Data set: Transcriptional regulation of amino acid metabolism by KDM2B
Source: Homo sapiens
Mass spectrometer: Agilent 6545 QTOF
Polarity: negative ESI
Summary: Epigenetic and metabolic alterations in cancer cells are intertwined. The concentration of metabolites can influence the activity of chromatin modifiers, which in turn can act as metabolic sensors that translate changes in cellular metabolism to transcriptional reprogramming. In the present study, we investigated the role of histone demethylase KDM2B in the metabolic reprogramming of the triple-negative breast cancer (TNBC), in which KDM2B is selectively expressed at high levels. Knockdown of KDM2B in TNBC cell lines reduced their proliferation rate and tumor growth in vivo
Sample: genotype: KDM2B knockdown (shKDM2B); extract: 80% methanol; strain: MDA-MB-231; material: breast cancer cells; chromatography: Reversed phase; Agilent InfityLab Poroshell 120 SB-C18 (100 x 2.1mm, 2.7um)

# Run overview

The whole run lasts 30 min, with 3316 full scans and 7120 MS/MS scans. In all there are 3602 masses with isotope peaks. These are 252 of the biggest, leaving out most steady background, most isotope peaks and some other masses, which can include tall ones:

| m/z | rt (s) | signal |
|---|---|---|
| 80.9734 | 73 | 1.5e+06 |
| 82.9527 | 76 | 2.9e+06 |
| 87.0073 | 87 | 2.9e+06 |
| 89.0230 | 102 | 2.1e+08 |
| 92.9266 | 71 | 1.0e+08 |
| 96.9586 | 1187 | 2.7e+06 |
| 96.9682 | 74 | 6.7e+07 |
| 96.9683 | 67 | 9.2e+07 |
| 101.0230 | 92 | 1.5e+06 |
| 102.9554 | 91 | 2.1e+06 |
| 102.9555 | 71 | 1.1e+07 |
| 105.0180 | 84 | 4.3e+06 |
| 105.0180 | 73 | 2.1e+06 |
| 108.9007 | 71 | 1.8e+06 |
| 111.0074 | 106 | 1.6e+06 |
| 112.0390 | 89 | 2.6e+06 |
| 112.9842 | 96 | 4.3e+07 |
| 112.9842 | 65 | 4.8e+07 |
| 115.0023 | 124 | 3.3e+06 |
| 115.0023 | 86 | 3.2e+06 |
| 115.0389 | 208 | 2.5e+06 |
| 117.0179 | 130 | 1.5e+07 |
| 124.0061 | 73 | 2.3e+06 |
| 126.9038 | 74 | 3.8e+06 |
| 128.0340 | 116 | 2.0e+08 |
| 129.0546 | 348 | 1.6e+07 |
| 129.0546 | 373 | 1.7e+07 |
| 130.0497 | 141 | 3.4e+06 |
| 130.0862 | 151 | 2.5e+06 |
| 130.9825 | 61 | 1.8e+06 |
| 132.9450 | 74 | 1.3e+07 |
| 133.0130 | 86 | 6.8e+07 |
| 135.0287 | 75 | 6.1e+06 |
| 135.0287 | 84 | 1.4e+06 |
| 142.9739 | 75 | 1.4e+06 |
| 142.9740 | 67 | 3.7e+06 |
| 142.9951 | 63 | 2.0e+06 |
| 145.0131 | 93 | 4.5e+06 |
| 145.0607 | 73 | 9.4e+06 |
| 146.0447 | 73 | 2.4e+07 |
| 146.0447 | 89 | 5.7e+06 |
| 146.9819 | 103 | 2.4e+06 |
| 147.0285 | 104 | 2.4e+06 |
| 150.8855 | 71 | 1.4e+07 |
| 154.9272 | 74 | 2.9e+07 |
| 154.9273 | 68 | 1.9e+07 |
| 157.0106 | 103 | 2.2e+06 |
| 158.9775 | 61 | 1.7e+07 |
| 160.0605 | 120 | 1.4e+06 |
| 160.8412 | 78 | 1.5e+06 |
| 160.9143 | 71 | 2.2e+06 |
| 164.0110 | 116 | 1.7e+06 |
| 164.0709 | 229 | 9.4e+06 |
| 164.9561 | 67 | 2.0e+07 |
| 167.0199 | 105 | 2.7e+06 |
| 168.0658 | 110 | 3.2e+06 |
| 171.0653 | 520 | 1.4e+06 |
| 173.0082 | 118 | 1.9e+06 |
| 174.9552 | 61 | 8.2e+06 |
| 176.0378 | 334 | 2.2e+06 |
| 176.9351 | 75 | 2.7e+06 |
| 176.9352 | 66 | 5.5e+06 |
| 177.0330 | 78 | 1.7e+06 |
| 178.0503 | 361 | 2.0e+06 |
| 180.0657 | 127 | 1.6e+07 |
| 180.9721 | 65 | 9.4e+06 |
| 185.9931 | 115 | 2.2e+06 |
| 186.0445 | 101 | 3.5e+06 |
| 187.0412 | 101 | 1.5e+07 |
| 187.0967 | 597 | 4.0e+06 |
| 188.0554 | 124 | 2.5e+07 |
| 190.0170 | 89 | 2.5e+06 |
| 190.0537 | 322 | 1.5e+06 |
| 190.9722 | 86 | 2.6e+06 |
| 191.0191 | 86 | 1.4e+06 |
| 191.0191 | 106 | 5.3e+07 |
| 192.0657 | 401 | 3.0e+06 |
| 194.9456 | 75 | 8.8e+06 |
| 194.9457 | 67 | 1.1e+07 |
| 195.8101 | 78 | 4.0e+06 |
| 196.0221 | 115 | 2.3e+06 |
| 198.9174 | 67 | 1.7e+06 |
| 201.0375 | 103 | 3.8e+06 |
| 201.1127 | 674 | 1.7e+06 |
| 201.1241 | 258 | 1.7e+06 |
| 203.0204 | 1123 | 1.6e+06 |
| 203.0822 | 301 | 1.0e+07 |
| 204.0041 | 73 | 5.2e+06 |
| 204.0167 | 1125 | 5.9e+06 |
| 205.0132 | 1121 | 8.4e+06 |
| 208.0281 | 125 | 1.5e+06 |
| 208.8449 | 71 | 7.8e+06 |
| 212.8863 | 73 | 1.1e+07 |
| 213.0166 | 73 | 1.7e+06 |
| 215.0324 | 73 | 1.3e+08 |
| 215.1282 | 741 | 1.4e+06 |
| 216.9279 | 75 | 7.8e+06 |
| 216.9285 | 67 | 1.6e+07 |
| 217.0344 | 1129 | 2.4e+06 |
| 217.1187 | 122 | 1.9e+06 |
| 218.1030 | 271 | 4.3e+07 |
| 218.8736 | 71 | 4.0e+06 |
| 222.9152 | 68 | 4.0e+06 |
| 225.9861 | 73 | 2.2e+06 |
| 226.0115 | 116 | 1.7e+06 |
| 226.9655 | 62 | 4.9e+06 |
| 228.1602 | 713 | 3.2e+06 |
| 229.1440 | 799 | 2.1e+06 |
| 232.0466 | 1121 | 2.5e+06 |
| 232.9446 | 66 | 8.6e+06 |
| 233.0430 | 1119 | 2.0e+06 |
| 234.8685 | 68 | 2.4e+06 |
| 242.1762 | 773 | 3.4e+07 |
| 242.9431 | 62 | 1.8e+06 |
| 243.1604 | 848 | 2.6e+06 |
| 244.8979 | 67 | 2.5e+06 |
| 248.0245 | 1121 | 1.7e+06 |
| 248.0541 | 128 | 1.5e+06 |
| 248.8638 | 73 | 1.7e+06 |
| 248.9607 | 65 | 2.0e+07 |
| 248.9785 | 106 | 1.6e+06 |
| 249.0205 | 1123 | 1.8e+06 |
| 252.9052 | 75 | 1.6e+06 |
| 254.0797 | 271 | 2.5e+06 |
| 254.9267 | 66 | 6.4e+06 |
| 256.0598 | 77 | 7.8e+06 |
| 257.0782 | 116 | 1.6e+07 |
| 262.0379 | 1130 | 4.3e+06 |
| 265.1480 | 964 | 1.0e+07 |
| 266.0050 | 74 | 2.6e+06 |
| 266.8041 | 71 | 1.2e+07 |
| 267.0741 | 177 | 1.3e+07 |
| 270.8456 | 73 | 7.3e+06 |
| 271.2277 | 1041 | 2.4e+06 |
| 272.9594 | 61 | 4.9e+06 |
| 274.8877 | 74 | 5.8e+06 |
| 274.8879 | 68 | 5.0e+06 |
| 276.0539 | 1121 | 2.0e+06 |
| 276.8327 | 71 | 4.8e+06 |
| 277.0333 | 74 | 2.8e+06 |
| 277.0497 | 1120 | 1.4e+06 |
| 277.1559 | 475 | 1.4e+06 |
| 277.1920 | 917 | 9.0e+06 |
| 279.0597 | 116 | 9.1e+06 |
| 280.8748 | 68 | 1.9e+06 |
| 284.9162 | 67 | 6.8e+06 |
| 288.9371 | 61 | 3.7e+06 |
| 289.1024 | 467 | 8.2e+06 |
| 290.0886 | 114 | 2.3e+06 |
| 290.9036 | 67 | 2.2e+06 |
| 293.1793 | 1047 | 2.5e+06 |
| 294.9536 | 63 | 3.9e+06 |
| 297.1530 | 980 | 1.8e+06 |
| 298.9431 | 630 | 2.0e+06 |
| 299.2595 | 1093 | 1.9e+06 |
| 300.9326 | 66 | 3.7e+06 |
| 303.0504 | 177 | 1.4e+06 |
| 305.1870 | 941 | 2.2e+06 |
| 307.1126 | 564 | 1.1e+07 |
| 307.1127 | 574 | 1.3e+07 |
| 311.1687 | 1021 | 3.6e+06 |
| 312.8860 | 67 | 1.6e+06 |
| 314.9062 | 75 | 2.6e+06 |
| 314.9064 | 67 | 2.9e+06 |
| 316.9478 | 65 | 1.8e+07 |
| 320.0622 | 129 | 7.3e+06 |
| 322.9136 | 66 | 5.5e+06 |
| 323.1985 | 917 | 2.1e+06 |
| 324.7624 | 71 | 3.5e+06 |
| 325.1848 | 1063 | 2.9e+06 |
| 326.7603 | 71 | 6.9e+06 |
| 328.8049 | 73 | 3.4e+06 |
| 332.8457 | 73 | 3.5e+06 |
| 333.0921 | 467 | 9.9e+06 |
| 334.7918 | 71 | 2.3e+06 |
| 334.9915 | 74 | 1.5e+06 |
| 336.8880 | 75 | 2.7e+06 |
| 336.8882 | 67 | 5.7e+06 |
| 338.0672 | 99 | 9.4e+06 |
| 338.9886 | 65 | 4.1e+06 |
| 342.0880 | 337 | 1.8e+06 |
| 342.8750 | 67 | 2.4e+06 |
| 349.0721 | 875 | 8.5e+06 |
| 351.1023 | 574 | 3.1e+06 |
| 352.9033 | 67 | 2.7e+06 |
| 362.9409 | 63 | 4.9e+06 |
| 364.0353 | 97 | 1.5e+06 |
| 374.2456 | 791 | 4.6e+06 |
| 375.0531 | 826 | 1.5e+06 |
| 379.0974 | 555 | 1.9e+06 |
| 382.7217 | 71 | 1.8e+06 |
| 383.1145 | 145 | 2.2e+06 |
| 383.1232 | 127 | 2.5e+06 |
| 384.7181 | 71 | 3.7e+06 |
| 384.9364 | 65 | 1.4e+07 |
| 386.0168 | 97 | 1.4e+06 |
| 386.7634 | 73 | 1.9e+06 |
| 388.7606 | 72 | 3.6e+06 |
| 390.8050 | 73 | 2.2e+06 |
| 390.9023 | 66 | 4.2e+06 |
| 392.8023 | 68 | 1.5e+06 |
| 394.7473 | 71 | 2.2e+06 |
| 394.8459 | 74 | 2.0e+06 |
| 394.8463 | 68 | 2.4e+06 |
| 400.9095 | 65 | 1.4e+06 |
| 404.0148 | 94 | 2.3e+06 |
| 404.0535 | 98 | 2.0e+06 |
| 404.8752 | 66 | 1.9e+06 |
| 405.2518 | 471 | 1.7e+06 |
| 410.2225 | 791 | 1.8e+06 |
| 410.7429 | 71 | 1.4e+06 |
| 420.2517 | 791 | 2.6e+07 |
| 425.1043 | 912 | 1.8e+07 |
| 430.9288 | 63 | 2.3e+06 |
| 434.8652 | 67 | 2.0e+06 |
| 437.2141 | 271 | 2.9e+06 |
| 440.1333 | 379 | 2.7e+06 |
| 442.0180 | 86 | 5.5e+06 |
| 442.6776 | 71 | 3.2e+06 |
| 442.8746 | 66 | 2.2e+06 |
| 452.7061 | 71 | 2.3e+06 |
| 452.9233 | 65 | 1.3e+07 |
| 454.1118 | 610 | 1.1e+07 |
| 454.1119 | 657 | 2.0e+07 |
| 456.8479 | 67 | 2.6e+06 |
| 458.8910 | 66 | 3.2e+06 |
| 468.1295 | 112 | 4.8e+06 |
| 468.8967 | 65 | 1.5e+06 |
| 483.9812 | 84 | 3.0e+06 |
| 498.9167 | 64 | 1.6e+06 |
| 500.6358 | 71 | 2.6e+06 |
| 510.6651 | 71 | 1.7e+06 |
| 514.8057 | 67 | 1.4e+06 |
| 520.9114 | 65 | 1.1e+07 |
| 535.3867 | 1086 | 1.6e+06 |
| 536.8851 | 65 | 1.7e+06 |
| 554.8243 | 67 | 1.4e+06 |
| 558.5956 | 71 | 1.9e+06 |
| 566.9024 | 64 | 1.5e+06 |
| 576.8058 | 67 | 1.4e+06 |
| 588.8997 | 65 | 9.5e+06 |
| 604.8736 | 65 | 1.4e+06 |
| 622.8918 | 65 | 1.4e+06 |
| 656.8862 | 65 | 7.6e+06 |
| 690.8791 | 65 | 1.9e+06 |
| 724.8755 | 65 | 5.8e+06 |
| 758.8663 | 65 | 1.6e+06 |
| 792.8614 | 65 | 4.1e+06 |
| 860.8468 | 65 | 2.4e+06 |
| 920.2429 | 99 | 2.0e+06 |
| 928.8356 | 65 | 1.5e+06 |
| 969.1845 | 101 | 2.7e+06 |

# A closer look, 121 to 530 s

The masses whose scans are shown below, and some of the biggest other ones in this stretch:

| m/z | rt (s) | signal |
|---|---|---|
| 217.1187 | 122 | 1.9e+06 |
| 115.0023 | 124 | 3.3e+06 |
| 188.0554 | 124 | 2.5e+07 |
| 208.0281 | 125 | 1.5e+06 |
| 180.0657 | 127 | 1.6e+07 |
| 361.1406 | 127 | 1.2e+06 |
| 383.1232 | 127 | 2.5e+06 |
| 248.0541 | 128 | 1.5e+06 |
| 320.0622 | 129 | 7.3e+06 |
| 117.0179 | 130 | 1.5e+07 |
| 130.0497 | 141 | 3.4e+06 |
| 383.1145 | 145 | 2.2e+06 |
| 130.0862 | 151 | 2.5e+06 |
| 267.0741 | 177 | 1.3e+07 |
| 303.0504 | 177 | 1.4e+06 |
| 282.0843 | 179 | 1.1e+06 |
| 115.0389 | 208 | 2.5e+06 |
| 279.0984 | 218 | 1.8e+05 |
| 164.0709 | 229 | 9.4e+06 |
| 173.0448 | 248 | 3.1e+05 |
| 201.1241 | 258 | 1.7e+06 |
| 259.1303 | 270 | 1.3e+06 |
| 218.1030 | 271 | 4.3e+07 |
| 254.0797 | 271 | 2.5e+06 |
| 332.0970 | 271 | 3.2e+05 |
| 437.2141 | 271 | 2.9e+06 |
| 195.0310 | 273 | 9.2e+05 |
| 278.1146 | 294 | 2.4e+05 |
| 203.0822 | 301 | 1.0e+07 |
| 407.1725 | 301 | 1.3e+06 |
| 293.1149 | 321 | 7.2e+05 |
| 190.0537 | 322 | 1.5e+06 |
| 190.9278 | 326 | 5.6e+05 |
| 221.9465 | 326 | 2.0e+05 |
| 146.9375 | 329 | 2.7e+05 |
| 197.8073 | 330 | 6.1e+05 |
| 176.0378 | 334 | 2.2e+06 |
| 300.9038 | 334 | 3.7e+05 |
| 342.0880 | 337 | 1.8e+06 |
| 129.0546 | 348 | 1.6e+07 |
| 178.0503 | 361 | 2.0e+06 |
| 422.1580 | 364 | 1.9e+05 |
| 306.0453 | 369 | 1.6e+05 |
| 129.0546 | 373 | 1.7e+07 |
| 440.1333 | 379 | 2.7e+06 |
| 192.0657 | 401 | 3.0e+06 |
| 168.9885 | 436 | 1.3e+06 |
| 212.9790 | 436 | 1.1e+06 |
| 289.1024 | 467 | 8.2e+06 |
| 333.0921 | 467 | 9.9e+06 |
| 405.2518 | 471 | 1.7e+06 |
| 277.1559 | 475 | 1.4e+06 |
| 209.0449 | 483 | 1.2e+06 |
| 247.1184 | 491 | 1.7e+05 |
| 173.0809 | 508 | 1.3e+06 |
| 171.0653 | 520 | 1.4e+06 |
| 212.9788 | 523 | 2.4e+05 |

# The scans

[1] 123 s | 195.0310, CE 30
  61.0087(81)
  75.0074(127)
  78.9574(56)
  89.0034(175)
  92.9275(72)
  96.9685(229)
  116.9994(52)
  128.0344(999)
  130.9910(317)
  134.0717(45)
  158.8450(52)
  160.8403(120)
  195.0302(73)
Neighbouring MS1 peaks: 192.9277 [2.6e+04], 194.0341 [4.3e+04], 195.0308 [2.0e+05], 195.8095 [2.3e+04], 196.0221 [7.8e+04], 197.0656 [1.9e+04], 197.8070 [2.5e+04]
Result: No confident formula. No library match.

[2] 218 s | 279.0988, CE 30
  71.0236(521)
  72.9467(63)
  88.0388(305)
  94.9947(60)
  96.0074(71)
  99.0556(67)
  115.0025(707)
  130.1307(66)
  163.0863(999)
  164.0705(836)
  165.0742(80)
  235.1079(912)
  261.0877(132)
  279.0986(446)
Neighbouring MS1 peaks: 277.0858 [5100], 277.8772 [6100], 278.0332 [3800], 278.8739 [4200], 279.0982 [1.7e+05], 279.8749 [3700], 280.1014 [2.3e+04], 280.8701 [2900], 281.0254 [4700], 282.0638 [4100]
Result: Composition C13H15N2O5-; not identified further. Class: Carboxylic acids and derivatives.
Peak formulas, by exact mass:
  279.0986 C13H15N2O5- (precursor)
  261.0877 C13H13N2O4- (H2O lost)
  235.1079 C12H15N2O3- (CO2 lost)
  164.0705 C9H10NO2- (C4H5NO3 lost)
  163.0863 C9H11N2O- (C4H4O4 lost)
  115.0025 C4H3O4- (C9H12N2O lost)
  99.0556 C4H7N2O- (C9H8O4 lost)
  88.0388 C3H6NO2- (C10H9NO3 lost)
  71.0236 C2H3N2O-

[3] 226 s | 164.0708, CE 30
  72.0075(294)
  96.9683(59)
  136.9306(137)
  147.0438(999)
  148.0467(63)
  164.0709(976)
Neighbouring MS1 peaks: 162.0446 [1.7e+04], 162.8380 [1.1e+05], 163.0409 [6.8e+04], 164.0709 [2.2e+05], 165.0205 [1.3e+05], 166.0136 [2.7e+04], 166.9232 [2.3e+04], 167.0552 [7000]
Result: Composition C9H10NO2-; not identified further.
Peak formulas, by exact mass:
  164.0709 C9H10NO2- (precursor)
  147.0438 C9H7O2- (NH3 lost)

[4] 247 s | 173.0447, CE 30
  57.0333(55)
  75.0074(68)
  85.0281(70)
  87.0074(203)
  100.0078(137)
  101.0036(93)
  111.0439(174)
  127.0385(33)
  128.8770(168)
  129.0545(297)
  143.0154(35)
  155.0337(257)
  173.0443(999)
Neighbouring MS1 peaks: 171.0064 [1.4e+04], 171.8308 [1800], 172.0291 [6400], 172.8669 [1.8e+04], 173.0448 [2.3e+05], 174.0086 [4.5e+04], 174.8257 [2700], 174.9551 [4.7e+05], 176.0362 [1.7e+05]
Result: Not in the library, but it fragments like 3-Hydroxyglutaric acid (O=C(O)CC(O)CC(=O)O) offset by +26.0157 = +C2H2. Likely C7H10O5, observed as [M-H]-. The link is tentative.
Peak formulas, by exact mass:
  173.0443 C7H9O5- (precursor)
  155.0337 C7H7O4- (H2O lost)
  129.0545 C6H9O3- (CO2 lost)
  127.0385 C6H7O3- (CH2O2 lost)
  111.0439 C6H7O2- (CH2O3 lost)
  87.0074 C3H3O3- (C4H6O2 lost)
  85.0281 C4H5O2- (C3H4O3 lost)
  57.0333 C3H5O- (C4H4O4 lost)

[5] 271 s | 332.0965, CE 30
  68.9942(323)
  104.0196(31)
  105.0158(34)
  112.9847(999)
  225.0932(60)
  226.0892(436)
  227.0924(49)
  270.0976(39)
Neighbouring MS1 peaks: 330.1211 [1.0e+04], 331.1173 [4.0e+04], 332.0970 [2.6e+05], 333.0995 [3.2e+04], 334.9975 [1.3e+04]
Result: Composition C11H17F3NO7-; not identified further. Another ion of the same compound would help confirm this.
Peak formulas, by exact mass:
  226.0892 C8H14F2NO4- (C3H3FO3 lost)
  225.0932 C9H15F2O4- (C2H2FNO3 lost)
  112.9847 C2F3O2-

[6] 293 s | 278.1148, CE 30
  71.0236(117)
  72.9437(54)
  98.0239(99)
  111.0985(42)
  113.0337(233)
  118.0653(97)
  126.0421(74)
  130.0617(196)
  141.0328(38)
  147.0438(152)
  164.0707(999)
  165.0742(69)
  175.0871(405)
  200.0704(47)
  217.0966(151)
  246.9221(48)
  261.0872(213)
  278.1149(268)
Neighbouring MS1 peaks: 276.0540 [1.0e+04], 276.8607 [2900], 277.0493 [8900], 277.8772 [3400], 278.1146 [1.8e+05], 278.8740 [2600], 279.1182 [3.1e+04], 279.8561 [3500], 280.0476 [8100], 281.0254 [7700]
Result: Composition C13H16N3O4-; not identified further. Class: Carboxylic acids and derivatives.
Peak formulas, by exact mass:
  278.1149 C13H16N3O4- (precursor)
  261.0872 C13H13N2O4- (NH3 lost)
  217.0966 C12H13N2O2- (CH3NO2 lost)
  200.0704 C12H10NO2- (CH6N2O2 lost)
  175.0871 C10H11N2O- (C3H5NO3 lost)
  164.0707 C9H10NO2- (C4H6N2O2 lost)
  147.0438 C9H7O2- (C4H9N3O2 lost)
  130.0617 C4H8N3O2- (C9H8O2 lost)
  118.0653 C8H8N- (C5H8N2O4 lost)
  98.0239 C4H4NO2- (C9H12N2O2 lost)
  71.0236 C2H3N2O-

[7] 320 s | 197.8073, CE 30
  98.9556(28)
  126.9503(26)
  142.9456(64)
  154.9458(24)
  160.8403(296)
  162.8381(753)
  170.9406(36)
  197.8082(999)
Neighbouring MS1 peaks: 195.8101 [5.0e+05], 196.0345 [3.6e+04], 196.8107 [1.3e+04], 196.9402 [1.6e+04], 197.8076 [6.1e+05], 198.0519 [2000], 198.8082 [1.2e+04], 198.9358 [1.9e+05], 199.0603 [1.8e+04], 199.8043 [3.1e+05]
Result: Reads as inorganic or metal-containing ion.

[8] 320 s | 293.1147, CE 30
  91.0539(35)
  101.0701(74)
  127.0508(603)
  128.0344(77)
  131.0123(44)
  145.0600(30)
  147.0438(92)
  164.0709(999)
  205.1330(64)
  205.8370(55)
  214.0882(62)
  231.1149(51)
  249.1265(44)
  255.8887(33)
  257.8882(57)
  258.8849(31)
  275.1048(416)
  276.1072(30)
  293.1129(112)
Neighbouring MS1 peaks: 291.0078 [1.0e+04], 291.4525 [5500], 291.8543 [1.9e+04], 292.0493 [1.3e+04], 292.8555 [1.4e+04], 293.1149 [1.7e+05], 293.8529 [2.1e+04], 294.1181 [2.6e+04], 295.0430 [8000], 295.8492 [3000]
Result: [M-H]- of C14H18N2O5; probably 4-amino-4-[(1-carboxy-2-phenylethyl)carbamoyl]butanoic acid, NC(CCC(=O)O)C(=O)NC(Cc1ccccc1)C(=O)O or a near isomer. Class: Carboxylic acids and derivatives.
Peak formulas, by exact mass:
  293.1129 C14H17N2O5- (precursor)
  205.1330 C12H17N2O- (C2O4 lost)
  164.0709 C9H10NO2- (C5H7NO3 lost)
  147.0438 C9H7O2- (C5H10N2O3 lost)
  128.0344 C5H6NO3- (C9H11NO2 lost)
  127.0508 C5H7N2O2- (C9H10O3 lost)

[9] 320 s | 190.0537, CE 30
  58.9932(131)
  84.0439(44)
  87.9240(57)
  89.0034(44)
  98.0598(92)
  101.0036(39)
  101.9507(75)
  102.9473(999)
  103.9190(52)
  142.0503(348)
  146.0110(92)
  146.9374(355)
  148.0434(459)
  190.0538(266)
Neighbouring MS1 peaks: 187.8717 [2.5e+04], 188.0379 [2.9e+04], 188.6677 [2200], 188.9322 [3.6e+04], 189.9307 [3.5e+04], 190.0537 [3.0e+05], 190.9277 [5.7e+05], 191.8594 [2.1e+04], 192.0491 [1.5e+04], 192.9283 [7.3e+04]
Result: [M-H]- of C7H13NO3S; best candidate, uncertain: N-acetyl-dl-methionine, CSCCC(NC(C)=O)C(=O)O. Some main peaks are unassigned, so the spectrum may be mixed.

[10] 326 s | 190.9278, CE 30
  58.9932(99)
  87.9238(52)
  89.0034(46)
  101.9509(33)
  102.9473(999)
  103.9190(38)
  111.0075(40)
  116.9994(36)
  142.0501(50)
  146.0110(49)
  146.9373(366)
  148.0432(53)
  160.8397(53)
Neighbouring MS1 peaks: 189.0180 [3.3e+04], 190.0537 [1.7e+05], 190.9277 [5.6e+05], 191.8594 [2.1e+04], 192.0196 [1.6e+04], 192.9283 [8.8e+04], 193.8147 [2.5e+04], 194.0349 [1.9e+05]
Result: Reads as inorganic or metal-containing ion.

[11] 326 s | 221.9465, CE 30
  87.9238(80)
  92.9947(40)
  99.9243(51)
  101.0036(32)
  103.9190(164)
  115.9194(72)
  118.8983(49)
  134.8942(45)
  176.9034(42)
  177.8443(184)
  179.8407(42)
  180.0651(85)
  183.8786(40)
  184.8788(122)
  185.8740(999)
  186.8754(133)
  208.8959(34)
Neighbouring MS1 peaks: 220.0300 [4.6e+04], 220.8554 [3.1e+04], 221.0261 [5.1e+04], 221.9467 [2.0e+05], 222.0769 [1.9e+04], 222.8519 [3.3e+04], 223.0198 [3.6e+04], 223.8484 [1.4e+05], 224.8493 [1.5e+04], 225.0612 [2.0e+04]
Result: Reads as inorganic or metal-containing ion.

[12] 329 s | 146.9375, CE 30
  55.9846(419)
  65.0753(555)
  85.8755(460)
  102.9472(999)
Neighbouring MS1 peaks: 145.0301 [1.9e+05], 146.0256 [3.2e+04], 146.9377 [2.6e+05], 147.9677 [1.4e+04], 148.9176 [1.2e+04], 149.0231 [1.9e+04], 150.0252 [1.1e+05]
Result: Reads as inorganic or metal-containing ion.

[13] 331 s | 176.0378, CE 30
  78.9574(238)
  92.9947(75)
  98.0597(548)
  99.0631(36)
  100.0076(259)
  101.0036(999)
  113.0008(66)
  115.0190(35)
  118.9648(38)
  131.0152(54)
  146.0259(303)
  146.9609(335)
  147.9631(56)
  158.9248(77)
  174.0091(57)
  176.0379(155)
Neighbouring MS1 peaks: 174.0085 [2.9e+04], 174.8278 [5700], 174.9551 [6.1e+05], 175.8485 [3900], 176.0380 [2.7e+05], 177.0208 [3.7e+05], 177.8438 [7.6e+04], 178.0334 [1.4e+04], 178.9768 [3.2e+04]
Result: Ion formula probably C6H10NO3S-. This spectrum alone may not be enough to confirm it. Some main peaks are unassigned, so the spectrum may be mixed.

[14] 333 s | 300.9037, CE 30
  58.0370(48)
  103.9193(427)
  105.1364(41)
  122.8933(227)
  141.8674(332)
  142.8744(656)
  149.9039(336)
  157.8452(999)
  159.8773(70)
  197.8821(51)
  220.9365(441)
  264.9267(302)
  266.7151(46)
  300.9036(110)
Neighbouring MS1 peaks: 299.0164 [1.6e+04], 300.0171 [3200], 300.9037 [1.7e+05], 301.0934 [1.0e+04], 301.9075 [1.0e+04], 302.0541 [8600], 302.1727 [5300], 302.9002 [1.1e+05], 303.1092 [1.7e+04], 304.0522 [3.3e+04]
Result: Reads as inorganic or metal-containing ion.

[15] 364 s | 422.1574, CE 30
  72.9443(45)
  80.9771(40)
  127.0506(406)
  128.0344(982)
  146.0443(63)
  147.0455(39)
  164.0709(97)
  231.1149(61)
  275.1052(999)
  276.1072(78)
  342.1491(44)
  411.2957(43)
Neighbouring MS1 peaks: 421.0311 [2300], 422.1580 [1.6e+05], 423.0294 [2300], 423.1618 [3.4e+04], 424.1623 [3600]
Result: Likely formula C19H25N3O8 ([M-H]-, ion C19H24N3O8-). Class: Carboxylic acids and derivatives.
Chance of each structure for C19H25N3O8 [M-H]-:
  23% Glu-Glu-Phe, NC(CCC(=O)O)C(=O)NC(CCC(=O)O)C(=O)NC(Cc1ccccc1)C(=O)O
  6% NC(CCC(=O)NC(CCC(=O)O)C(=O)NC(Cc1ccccc1)C(=O)O)C(=O)O (in silico)
  71% other
Peak formulas, by exact mass:
  275.1052 C17H13N3O-•
  164.0709 C9H10NO2-
  146.0443 C5H8NO4-
  128.0344 C5H6NO3-
  127.0506 C5H7N2O2-

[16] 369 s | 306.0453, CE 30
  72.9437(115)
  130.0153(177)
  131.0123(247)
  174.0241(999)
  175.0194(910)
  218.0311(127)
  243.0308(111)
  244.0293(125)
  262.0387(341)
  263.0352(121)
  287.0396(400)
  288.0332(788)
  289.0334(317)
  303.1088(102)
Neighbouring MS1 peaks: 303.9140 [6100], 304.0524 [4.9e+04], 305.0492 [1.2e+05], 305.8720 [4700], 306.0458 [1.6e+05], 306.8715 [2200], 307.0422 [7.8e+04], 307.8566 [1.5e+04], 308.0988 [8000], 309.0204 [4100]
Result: C8H11F3NO8- fits the precursor's mass; [M-H]- of C8H12F3NO8. Structure not assigned.
Peak formulas, by exact mass:
  288.0332 C8H9F3NO7- (H2O lost)
  263.0352 C7H10F3O7- (HNCO lost)
  243.0308 C7H9F2O7- (CH2FNO lost)
  218.0311 C4H9FNO8- (C4H2F2 lost)
  175.0194 C7H5F2O3-
  174.0241 C2H8NO8- (C6H3F3 lost)
  130.0153 CH5FNO5- (C7H6F2O3 lost)

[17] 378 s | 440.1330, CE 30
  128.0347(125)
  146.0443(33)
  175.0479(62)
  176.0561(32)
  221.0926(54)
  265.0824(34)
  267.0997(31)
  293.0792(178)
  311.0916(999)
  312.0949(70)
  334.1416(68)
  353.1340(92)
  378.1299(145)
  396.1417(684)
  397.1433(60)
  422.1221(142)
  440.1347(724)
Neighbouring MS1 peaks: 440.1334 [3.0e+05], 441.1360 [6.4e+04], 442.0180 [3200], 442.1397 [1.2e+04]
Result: Neutral formula C19H19N7O6 ([M-H]-); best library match folic acid, SMILES Nc1nc(=O)c2nc(CNc3ccc(C(=O)NC(CCC(=O)O)C(=O)O)cc3)cnc2[nH]1.
Peak formulas, by exact mass:
  396.1417 C18H18N7O4- (CO2 lost)
  378.1299 C18H16N7O3- (CH2O3 lost)
  353.1340 C17H17N6O3- (C2HNO3 lost)
  334.1416 C17H16N7O- (C2H2O5 lost)
  221.0926 C11H13N2O3-
  146.0443 C5H8NO4-
  128.0347 C5H6NO3-

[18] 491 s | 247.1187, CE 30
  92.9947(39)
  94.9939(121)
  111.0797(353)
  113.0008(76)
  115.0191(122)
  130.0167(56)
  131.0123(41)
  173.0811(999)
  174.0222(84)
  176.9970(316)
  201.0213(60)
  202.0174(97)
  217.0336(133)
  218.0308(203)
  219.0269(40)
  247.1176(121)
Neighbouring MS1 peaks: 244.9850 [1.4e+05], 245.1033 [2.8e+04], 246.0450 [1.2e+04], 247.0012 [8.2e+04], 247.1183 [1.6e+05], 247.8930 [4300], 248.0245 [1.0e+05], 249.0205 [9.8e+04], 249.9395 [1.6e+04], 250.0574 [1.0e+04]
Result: Composition C11H19O6-; not identified further.

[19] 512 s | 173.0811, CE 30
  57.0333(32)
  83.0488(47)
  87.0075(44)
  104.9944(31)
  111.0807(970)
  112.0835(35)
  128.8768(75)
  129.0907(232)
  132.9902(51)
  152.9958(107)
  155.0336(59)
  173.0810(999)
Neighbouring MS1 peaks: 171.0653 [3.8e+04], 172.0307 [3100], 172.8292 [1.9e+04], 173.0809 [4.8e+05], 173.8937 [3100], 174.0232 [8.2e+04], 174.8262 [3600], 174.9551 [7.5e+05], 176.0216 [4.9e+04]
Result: Likely formula C8H14O4 ([M-H]-, ion C8H13O4-).
Chance of each structure for C8H14O4 [M-H]-:
  23% Suberic acid, O=C(O)CCCCCCC(=O)O
  77% other
Peak formulas, by exact mass:
  173.0810 C8H13O4- (precursor)
  129.0907 C7H13O2- (CO2 lost)
  111.0807 C7H11O- (CH2O3 lost)
  87.0075 C3H3O3- (C5H10O lost)
  83.0488 C5H7O- (C3H6O3 lost)

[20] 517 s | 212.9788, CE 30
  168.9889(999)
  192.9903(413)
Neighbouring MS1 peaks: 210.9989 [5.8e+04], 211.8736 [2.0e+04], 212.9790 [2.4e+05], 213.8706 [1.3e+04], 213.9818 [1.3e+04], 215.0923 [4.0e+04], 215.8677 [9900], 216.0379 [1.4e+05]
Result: C4HF7O2, seen as [M-H]-; assigned to PFBA, O=C(O)C(F)(F)C(F)(F)C(F)(F)F.
Chance of each structure for C4HF7O2 [M-H]-:
  95% PFBA, O=C(O)C(F)(F)C(F)(F)C(F)(F)F
  5% other
Peak formulas, by exact mass:
  168.9889 C3F7- (CO2 lost)

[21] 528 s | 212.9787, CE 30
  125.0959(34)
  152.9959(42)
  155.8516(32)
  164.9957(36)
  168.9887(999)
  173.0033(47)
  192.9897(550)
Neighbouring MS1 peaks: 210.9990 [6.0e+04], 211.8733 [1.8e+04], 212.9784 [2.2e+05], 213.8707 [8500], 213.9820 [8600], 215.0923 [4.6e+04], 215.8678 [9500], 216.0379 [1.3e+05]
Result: C4HF7O2, seen as [M-H]-; assigned to PFBA, O=C(O)C(F)(F)C(F)(F)C(F)(F)F.
Chance of each structure for C4HF7O2 [M-H]-:
  95% PFBA, O=C(O)C(F)(F)C(F)(F)C(F)(F)F
  5% other
Peak formulas, by exact mass:
  168.9887 C3F7- (CO2 lost)

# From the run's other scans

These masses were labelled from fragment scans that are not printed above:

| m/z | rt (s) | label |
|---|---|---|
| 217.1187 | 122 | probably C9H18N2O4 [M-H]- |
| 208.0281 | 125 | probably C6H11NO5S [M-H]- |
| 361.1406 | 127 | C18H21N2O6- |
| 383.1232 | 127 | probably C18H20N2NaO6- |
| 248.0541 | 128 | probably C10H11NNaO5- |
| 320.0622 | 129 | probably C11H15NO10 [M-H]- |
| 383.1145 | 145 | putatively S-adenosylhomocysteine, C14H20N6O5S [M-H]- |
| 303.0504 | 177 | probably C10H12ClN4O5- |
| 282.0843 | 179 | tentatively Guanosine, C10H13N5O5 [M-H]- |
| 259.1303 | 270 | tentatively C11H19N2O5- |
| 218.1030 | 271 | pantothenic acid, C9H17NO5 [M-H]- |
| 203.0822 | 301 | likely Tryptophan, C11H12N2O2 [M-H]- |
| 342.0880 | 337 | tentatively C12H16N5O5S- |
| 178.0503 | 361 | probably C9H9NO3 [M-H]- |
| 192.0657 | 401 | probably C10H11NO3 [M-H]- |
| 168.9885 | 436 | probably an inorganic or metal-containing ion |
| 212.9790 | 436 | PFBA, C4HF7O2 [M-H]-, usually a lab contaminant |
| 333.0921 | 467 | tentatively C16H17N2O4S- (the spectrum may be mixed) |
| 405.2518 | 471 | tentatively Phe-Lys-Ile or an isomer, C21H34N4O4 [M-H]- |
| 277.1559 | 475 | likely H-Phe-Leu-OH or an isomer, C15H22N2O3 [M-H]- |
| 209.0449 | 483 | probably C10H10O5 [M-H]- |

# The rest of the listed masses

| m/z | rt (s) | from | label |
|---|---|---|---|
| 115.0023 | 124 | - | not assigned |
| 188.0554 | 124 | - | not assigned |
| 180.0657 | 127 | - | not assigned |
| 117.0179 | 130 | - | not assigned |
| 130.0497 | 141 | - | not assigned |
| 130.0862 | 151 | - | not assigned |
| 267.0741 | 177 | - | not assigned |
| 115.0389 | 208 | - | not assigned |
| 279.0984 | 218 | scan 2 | C13H15N2O5- |
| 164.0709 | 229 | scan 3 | C9H10NO2- |
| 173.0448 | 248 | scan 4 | probably C7H10O5 [M-H]- |
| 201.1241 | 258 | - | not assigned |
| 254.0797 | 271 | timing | probably [M+Cl]- of the molecule that gives 218.1030 (pantothenic acid) |
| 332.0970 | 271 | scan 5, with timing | probably [M+CF3COO]- of the molecule that gives 218.1030 (pantothenic acid) |
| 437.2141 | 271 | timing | probably [2M-H]- of the molecule that gives 218.1030 (pantothenic acid) |
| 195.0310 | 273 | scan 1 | not assigned |
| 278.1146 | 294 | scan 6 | C13H16N3O4- |
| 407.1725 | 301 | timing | probably [2M-H]- of the molecule that gives 203.0822 (likely Tryptophan) |
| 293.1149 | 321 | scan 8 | likely 4-amino-4-[(1-carboxy-2-phenylethyl)carbamoyl]butanoic acid or an isomer, C14H18N2O5 [M-H]- |
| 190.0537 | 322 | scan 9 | tentatively N-acetyl-dl-methionine, C7H13NO3S [M-H]- (the spectrum may be mixed) |
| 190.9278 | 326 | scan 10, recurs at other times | probably an inorganic or metal-containing ion (perhaps background, or a peak's tail) |
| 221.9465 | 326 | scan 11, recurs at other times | probably an inorganic or metal-containing ion (perhaps background, or a peak's tail) |
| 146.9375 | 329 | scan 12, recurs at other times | probably an inorganic or metal-containing ion (perhaps background, or a peak's tail) |
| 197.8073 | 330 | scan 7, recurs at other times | probably an inorganic or metal-containing ion (perhaps background, or a peak's tail) |
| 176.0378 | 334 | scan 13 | tentatively C6H10NO3S- (the spectrum may be mixed) |
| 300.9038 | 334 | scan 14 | probably an inorganic or metal-containing ion |
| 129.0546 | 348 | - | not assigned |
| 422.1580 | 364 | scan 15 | probably C19H25N3O8 [M-H]- |
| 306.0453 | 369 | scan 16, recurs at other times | probably C8H12F3NO8 [M-H]- (perhaps background, or a peak's tail) |
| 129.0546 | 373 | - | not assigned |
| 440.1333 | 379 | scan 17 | putatively folic acid, C19H19N7O6 [M-H]- |
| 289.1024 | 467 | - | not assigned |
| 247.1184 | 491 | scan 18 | probably C11H19O6- |
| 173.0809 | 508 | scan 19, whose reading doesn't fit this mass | not assigned |
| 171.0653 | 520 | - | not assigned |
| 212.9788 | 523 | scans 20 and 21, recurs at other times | PFBA, C4HF7O2 [M-H]-, usually a lab contaminant (perhaps background, or a peak's tail) |

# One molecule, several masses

- At 271 s, 4 masses probably come from one molecule, pantothenic acid (C9H17NO5): 218.1030 [M-H]-, 254.0797 [M+Cl]-, 332.0970 [M+CF3COO]- and 437.2141 [2M-H]-.
- At 301 s, 2 masses probably come from one molecule, likely Tryptophan (C11H12N2O2): 203.0822 [M-H]- and 407.1725 [2M-H]-.